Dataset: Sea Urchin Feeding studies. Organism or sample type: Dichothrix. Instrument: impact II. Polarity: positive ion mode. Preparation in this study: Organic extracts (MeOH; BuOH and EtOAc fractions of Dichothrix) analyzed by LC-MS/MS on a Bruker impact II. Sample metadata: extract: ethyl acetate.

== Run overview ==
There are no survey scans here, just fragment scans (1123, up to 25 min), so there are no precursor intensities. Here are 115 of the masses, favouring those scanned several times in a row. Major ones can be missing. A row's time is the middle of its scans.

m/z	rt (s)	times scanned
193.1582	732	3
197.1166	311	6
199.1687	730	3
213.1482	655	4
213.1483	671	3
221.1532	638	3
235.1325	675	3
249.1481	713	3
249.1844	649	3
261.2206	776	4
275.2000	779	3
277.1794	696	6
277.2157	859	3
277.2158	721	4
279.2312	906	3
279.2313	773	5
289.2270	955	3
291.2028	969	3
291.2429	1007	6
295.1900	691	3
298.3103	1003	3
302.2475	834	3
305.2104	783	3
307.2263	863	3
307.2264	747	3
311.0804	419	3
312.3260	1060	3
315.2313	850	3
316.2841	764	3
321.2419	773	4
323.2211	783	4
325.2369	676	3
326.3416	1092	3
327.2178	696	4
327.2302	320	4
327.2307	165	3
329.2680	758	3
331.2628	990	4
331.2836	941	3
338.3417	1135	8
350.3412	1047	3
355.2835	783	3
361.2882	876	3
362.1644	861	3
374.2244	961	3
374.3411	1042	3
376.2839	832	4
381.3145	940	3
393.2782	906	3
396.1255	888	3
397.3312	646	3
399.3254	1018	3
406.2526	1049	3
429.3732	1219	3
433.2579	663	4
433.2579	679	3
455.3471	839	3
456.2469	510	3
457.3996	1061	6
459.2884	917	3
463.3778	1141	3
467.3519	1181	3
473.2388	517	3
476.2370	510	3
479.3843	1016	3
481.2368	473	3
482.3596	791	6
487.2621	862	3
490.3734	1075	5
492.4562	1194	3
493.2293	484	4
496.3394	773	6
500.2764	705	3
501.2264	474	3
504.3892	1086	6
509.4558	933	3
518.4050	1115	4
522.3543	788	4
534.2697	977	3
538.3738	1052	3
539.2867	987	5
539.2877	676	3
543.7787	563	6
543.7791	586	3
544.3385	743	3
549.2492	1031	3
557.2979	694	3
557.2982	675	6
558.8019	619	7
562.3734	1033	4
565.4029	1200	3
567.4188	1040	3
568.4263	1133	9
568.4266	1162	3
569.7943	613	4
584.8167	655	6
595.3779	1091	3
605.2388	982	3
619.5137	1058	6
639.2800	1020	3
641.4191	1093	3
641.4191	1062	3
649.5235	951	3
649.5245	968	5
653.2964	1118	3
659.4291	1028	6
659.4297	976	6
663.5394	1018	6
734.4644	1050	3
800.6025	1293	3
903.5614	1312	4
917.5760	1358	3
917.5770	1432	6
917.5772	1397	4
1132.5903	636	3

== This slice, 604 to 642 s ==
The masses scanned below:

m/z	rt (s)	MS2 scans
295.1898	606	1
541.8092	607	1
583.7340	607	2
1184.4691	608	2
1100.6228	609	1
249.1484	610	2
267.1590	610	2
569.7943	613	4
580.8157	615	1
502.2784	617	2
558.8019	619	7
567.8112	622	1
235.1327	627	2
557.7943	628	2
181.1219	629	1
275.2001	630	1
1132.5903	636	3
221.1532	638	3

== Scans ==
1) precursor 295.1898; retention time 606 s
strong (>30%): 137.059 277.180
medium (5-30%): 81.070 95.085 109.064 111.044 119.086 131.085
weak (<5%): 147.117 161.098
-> C17H27O4+; most likely C17H26O4 as [M+H]+. No structure assigned.
Fragment ions: 147.117 C11H15+ loss of C6H12O4; 137.059 C8H9O2+ loss of C9H18O2; 131.085 C10H11+ loss of C7H16O4; 119.086 C9H11+ loss of C8H16O4; 111.044 C6H7O2+ loss of C11H20O2; 109.064 C7H9O+ loss of C10H18O3; 95.085 C7H11+; 81.070 C6H9+

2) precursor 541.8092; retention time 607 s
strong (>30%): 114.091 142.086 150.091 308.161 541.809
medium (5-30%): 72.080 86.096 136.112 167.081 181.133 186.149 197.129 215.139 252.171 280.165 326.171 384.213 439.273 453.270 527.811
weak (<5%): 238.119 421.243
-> By mass alone: 167.081 C8H11N2O2+, 150.091 C9H12NO+, 142.086 C7H12NO2+, 136.112 C9H14N+, 114.091 C6H12NO+, 86.096 C5H12N+.

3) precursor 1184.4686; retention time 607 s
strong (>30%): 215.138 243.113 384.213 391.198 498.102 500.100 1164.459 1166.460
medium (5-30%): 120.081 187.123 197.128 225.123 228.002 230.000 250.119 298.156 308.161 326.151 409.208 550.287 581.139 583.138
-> Precursor loses H2O to 1166.460, HF to 1164.459. By mass alone: 120.081 C8H10N+.

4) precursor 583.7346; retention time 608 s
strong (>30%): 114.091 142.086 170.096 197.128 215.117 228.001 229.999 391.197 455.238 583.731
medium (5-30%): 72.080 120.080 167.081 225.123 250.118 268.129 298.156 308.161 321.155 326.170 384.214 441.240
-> By mass alone: 170.096 C12H12N+, 167.081 C8H11N2O2+, 142.086 C7H12NO2+, 120.080 C8H10N+, 114.091 C6H12NO+, 72.080 C4H10N+. Possible markers: 120.080 (phenylalanine immonium).

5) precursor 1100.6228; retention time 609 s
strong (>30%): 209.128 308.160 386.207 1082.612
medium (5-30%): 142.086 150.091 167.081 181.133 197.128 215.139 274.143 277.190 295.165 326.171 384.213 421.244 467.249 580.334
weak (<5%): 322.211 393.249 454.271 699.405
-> Precursor loses H2O to 1082.612. By mass alone: 167.081 C8H11N2O2+, 150.091 C9H12NO+, 142.086 C7H12NO2+.

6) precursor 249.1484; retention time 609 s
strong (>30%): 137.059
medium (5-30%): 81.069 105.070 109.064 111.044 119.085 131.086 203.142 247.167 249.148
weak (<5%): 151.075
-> Ion formula C15H21O3+; adduct and structure open.
Fragment ions: 249.148 C15H21O3+ (precursor); 203.142 C14H19O+ loss of CH2O2; 151.075 C9H11O2+ loss of C6H10O; 137.059 C8H9O2+ loss of C7H12O; 131.086 C10H11+ loss of C5H10O3; 119.085 C9H11+ loss of C6H10O3; 111.044 C6H7O2+ loss of C9H14O; 109.064 C7H9O+ loss of C8H12O2; 105.070 C8H9+ loss of C7H12O3; 81.069 C6H9+ loss of C9H12O3

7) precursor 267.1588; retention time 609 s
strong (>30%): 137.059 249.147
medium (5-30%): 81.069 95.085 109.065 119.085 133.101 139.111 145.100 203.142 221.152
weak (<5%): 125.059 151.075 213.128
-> Ion formula C15H23O4+; adduct and structure open.
Fragment ions: 249.147 C15H21O3+ loss of H2O; 221.152 C14H21O2+ loss of CH2O2; 203.142 C14H19O+ loss of CH2O2 + H2O; 151.075 C9H11O2+ loss of C6H12O2; 145.100 C11H13+ loss of C4H10O4; 139.111 C9H15O+ loss of C6H8O3; 137.059 C8H9O2+ loss of C7H14O2; 133.101 C10H13+ loss of C5H10O4; 125.059 C7H9O2+ loss of C8H14O2; 119.085 C9H11+ loss of C6H12O4; 109.065 C7H9O+ loss of C8H14O3; 95.085 C7H11+ loss of C8H12O4; 81.069 C6H9+ loss of C9H14O4

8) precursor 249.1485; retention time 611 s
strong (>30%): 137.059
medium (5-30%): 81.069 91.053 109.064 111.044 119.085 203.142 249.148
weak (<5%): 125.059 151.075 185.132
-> Ion formula C15H21O3+; adduct and structure open.
Fragment ions: 249.148 C15H21O3+ (precursor); 203.142 C14H19O+ loss of CH2O2; 185.132 C14H17+ loss of CH2O2 + H2O; 137.059 C8H9O2+ loss of C7H12O; 125.059 C7H9O2+ loss of C8H12O; 119.085 C9H11+ loss of C6H10O3; 111.044 C6H7O2+ loss of C9H14O; 109.064 C7H9O+ loss of C8H12O2; 91.053 C7H7+ loss of C8H14O3; 81.069 C6H9+ loss of C9H12O3

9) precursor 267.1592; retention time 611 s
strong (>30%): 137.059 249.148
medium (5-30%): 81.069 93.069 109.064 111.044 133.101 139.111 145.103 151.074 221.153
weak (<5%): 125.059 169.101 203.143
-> Ion formula C15H23O4+; adduct and structure open.
Fragment ions: 249.148 C15H21O3+ loss of H2O; 221.153 C14H21O2+ loss of CH2O2; 203.143 C14H19O+ loss of CH2O2 + H2O; 169.101 C13H13+; 151.074 C9H11O2+ loss of C6H12O2; 139.111 C9H15O+ loss of C6H8O3; 137.059 C8H9O2+ loss of C7H14O2; 133.101 C10H13+ loss of C5H10O4; 125.059 C7H9O2+ loss of C8H14O2; 111.044 C6H7O2+ loss of C9H16O2; 109.064 C7H9O+ loss of C8H14O3; 93.069 C7H9+ loss of C8H14O4; 81.069 C6H9+ loss of C9H14O4

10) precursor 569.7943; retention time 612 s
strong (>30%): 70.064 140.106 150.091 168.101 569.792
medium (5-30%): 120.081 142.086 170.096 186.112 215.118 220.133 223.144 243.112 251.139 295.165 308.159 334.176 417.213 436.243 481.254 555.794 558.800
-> By mass alone: 170.096 C12H12N+, 150.091 C9H12NO+, 140.106 C8H14NO+, 120.081 C8H10N+, 70.064 C4H8N+. Possible markers: 120.081 (phenylalanine immonium), 70.064 (proline immonium).

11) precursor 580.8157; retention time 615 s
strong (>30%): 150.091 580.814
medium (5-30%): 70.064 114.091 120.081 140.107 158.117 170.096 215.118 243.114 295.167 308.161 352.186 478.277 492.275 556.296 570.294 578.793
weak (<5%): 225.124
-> By mass alone: 170.096 C12H12N+, 158.117 C8H16NO2+, 150.091 C9H12NO+, 140.107 C8H14NO+, 120.081 C8H10N+, 114.091 C6H12NO+, 70.064 C4H8N+. Possible markers: 70.064 (proline immonium).

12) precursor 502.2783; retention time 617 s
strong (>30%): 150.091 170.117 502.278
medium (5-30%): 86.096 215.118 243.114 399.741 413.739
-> By mass alone: 170.117 C9H16NO2+, 150.091 C9H12NO+, 86.096 C5H12N+.

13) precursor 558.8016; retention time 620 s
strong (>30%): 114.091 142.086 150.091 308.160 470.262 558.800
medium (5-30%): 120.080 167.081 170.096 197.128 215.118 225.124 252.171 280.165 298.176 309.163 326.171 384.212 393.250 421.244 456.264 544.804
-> By mass alone: 170.096 C12H12N+, 167.081 C8H11N2O2+, 150.091 C9H12NO+, 142.086 C7H12NO2+, 120.080 C8H10N+, 114.091 C6H12NO+.

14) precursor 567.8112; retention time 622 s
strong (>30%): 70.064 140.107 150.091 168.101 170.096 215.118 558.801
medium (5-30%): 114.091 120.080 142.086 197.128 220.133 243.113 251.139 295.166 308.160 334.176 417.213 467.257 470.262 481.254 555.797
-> By mass alone: 170.096 C12H12N+, 150.091 C9H12NO+, 142.086 C7H12NO2+, 140.107 C8H14NO+, 120.080 C8H10N+, 114.091 C6H12NO+, 70.064 C4H8N+. Possible markers: 70.064 (proline immonium).

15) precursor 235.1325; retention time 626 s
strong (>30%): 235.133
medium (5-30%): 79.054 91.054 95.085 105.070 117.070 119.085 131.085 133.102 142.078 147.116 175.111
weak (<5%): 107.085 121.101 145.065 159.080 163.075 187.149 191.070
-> Ion formula C14H19O3+; adduct and structure open.
Fragment ions: 235.133 C14H19O3+ (precursor); 191.070 C11H11O3+ loss of C3H8; 175.111 C12H15O+ loss of C2H4O2; 163.075 C10H11O2+ loss of C4H8O; 159.080 C11H11O+ loss of C3H8O2; 147.116 C11H15+ loss of C3H4O3; 145.065 C10H9O+ loss of C4H10O2; 142.078 C11H10+•; 133.102 C10H13+ loss of C4H6O3; 131.085 C10H11+ loss of C4H8O3; 121.101 C9H13+ loss of C5H6O3; 119.085 C9H11+ loss of C5H8O3; 117.070 C9H9+ loss of C5H10O3; 107.085 C8H11+ loss of C6H8O3; 105.070 C8H9+ loss of C6H10O3; 95.085 C7H11+ loss of C7H8O3; 91.054 C7H7+ loss of C7H12O3; 79.054 C6H7+ loss of C8H12O3

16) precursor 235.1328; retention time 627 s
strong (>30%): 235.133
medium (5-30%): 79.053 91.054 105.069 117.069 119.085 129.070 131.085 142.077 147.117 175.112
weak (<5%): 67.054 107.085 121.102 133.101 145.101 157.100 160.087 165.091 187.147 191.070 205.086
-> Ion formula C14H19O3+; adduct and structure open.
Fragment ions: 235.133 C14H19O3+ (precursor); 191.070 C11H11O3+ loss of C3H8; 175.112 C12H15O+ loss of C2H4O2; 165.091 C10H13O2+ loss of C4H6O; 160.087 C11H12O+•; 157.100 C12H13+ loss of C2H6O3; 147.117 C11H15+ loss of C3H4O3; 145.101 C11H13+ loss of C3H6O3; 142.077 C11H10+•; 133.101 C10H13+ loss of C4H6O3; 131.085 C10H11+ loss of C4H8O3; 129.070 C10H9+ loss of C4H10O3; 121.102 C9H13+ loss of C5H6O3; 119.085 C9H11+ loss of C5H8O3; 117.069 C9H9+ loss of C5H10O3; 107.085 C8H11+ loss of C6H8O3; 105.069 C8H9+ loss of C6H10O3; 91.054 C7H7+ loss of C7H12O3; 79.053 C6H7+ loss of C8H12O3; 67.054 C5H7+ loss of C9H12O3

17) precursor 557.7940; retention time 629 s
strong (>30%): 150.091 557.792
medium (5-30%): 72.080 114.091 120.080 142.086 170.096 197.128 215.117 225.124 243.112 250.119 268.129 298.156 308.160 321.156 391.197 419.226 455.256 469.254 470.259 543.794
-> By mass alone: 170.096 C12H12N+, 150.091 C9H12NO+, 142.086 C7H12NO2+, 120.080 C8H10N+, 114.091 C6H12NO+, 72.080 C4H10N+.

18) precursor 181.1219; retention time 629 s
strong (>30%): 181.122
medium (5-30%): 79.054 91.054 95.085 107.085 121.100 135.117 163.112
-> C11H17O2+; most likely C11H16O2 as [M+H]+. No structure assigned.
Fragment ions: 181.122 C11H17O2+ (precursor); 163.112 C11H15O+ loss of H2O; 135.117 C10H15+ loss of CH2O2; 121.100 C9H13+ loss of C2H4O2; 107.085 C8H11+ loss of C3H6O2; 95.085 C7H11+ loss of C4H6O2; 91.054 C7H7+ loss of C4H10O2; 79.054 C6H7+ loss of C5H10O2

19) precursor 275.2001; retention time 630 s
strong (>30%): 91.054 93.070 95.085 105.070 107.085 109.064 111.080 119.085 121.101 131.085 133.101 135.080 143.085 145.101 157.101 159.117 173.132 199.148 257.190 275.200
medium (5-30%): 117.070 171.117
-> Ion formula C18H27O2+; adduct and structure open.
Fragment ions: 275.200 C18H27O2+ (precursor); 257.190 C18H25O+ loss of H2O; 199.148 C15H19+ loss of C3H8O2; 173.132 C13H17+ loss of C5H10O2; 171.117 C13H15+ loss of C5H12O2; 159.117 C12H15+ loss of C6H12O2; 157.101 C12H13+ loss of C6H14O2; 145.101 C11H13+ loss of C7H14O2; 143.085 C11H11+ loss of C7H16O2; 135.080 C9H11O+ loss of C9H16O; 133.101 C10H13+ loss of C8H14O2; 131.085 C10H11+ loss of C8H16O2; 121.101 C9H13+ loss of C9H14O2; 119.085 C9H11+ loss of C9H16O2; 117.070 C9H9+ loss of C9H18O2; 111.080 C7H11O+ loss of C11H16O; 109.064 C7H9O+ loss of C11H18O; 107.085 C8H11+ loss of C10H16O2; 105.070 C8H9+ loss of C10H18O2; 95.085 C7H11+ loss of C11H16O2; 93.070 C7H9+ loss of C11H18O2; 91.054 C7H7+ loss of C11H20O2

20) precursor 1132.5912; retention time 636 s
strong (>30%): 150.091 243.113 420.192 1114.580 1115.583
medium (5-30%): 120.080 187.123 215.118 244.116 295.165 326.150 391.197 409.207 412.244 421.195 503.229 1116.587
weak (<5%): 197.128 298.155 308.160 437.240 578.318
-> Precursor loses H2O to 1114.580. By mass alone: 150.091 C9H12NO+, 120.080 C8H10N+.

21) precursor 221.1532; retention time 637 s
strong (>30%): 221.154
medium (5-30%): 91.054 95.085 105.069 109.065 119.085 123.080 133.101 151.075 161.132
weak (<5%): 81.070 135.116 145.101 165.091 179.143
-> Ion formula C14H21O2+; adduct and structure open.
Fragment ions: 221.154 C14H21O2+ (precursor); 179.143 C12H19O+ loss of C2H2O; 165.091 C10H13O2+ loss of C4H8; 161.132 C12H17+ loss of C2H4O2; 151.075 C9H11O2+ loss of C5H10; 145.101 C11H13+ loss of C3H8O2; 135.116 C10H15+ loss of C4H6O2; 133.101 C10H13+ loss of C4H8O2; 123.080 C8H11O+ loss of C6H10O; 119.085 C9H11+ loss of C5H10O2; 109.065 C7H9O+ loss of C7H12O; 105.069 C8H9+ loss of C6H12O2; 95.085 C7H11+ loss of C7H10O2; 91.054 C7H7+ loss of C7H14O2; 81.070 C6H9+ loss of C8H12O2

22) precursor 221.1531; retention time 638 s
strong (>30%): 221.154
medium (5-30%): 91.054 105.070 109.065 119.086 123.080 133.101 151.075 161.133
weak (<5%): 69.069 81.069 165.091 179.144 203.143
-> Ion formula C14H21O2+; adduct and structure open.
Fragment ions: 221.154 C14H21O2+ (precursor); 203.143 C14H19O+ loss of H2O; 165.091 C10H13O2+ loss of C4H8; 161.133 C12H17+ loss of C2H4O2; 151.075 C9H11O2+ loss of C5H10; 133.101 C10H13+ loss of C4H8O2; 123.080 C8H11O+ loss of C6H10O; 119.086 C9H11+ loss of C5H10O2; 109.065 C7H9O+ loss of C7H12O; 105.070 C8H9+ loss of C6H12O2; 91.054 C7H7+ loss of C7H14O2; 81.069 C6H9+ loss of C8H12O2; 69.069 C5H9+ loss of C9H12O2

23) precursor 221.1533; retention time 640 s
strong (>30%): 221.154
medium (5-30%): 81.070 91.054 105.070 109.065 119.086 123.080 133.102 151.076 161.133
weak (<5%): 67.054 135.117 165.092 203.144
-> Ion formula C14H21O2+; adduct and structure open.
Fragment ions: 221.154 C14H21O2+ (precursor); 161.133 C12H17+ loss of C2H4O2; 151.076 C9H11O2+ loss of C5H10; 135.117 C10H15+ loss of C4H6O2; 133.102 C10H13+ loss of C4H8O2; 123.080 C8H11O+ loss of C6H10O; 119.086 C9H11+ loss of C5H10O2; 109.065 C7H9O+ loss of C7H12O; 105.070 C8H9+ loss of C6H12O2; 91.054 C7H7+ loss of C7H14O2; 81.070 C6H9+ loss of C8H12O2; 67.054 C5H7+ loss of C9H14O2

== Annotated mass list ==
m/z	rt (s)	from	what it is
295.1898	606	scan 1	probably C17H26O4 [M+H]+
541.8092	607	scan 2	unassigned
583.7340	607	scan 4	unassigned
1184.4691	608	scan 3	unassigned
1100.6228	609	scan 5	unassigned
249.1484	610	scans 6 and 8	C15H21O3+
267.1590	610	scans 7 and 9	C15H23O4+
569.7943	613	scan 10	unassigned
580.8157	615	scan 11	unassigned
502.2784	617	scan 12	unassigned
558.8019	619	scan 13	unassigned
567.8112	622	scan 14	unassigned
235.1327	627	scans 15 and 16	C14H19O3+
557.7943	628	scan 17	unassigned
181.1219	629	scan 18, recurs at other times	probably C11H16O2 [M+H]+ (perhaps background, or a peak's tail)
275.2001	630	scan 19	C18H27O2+
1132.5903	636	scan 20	unassigned
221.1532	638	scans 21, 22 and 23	C14H21O2+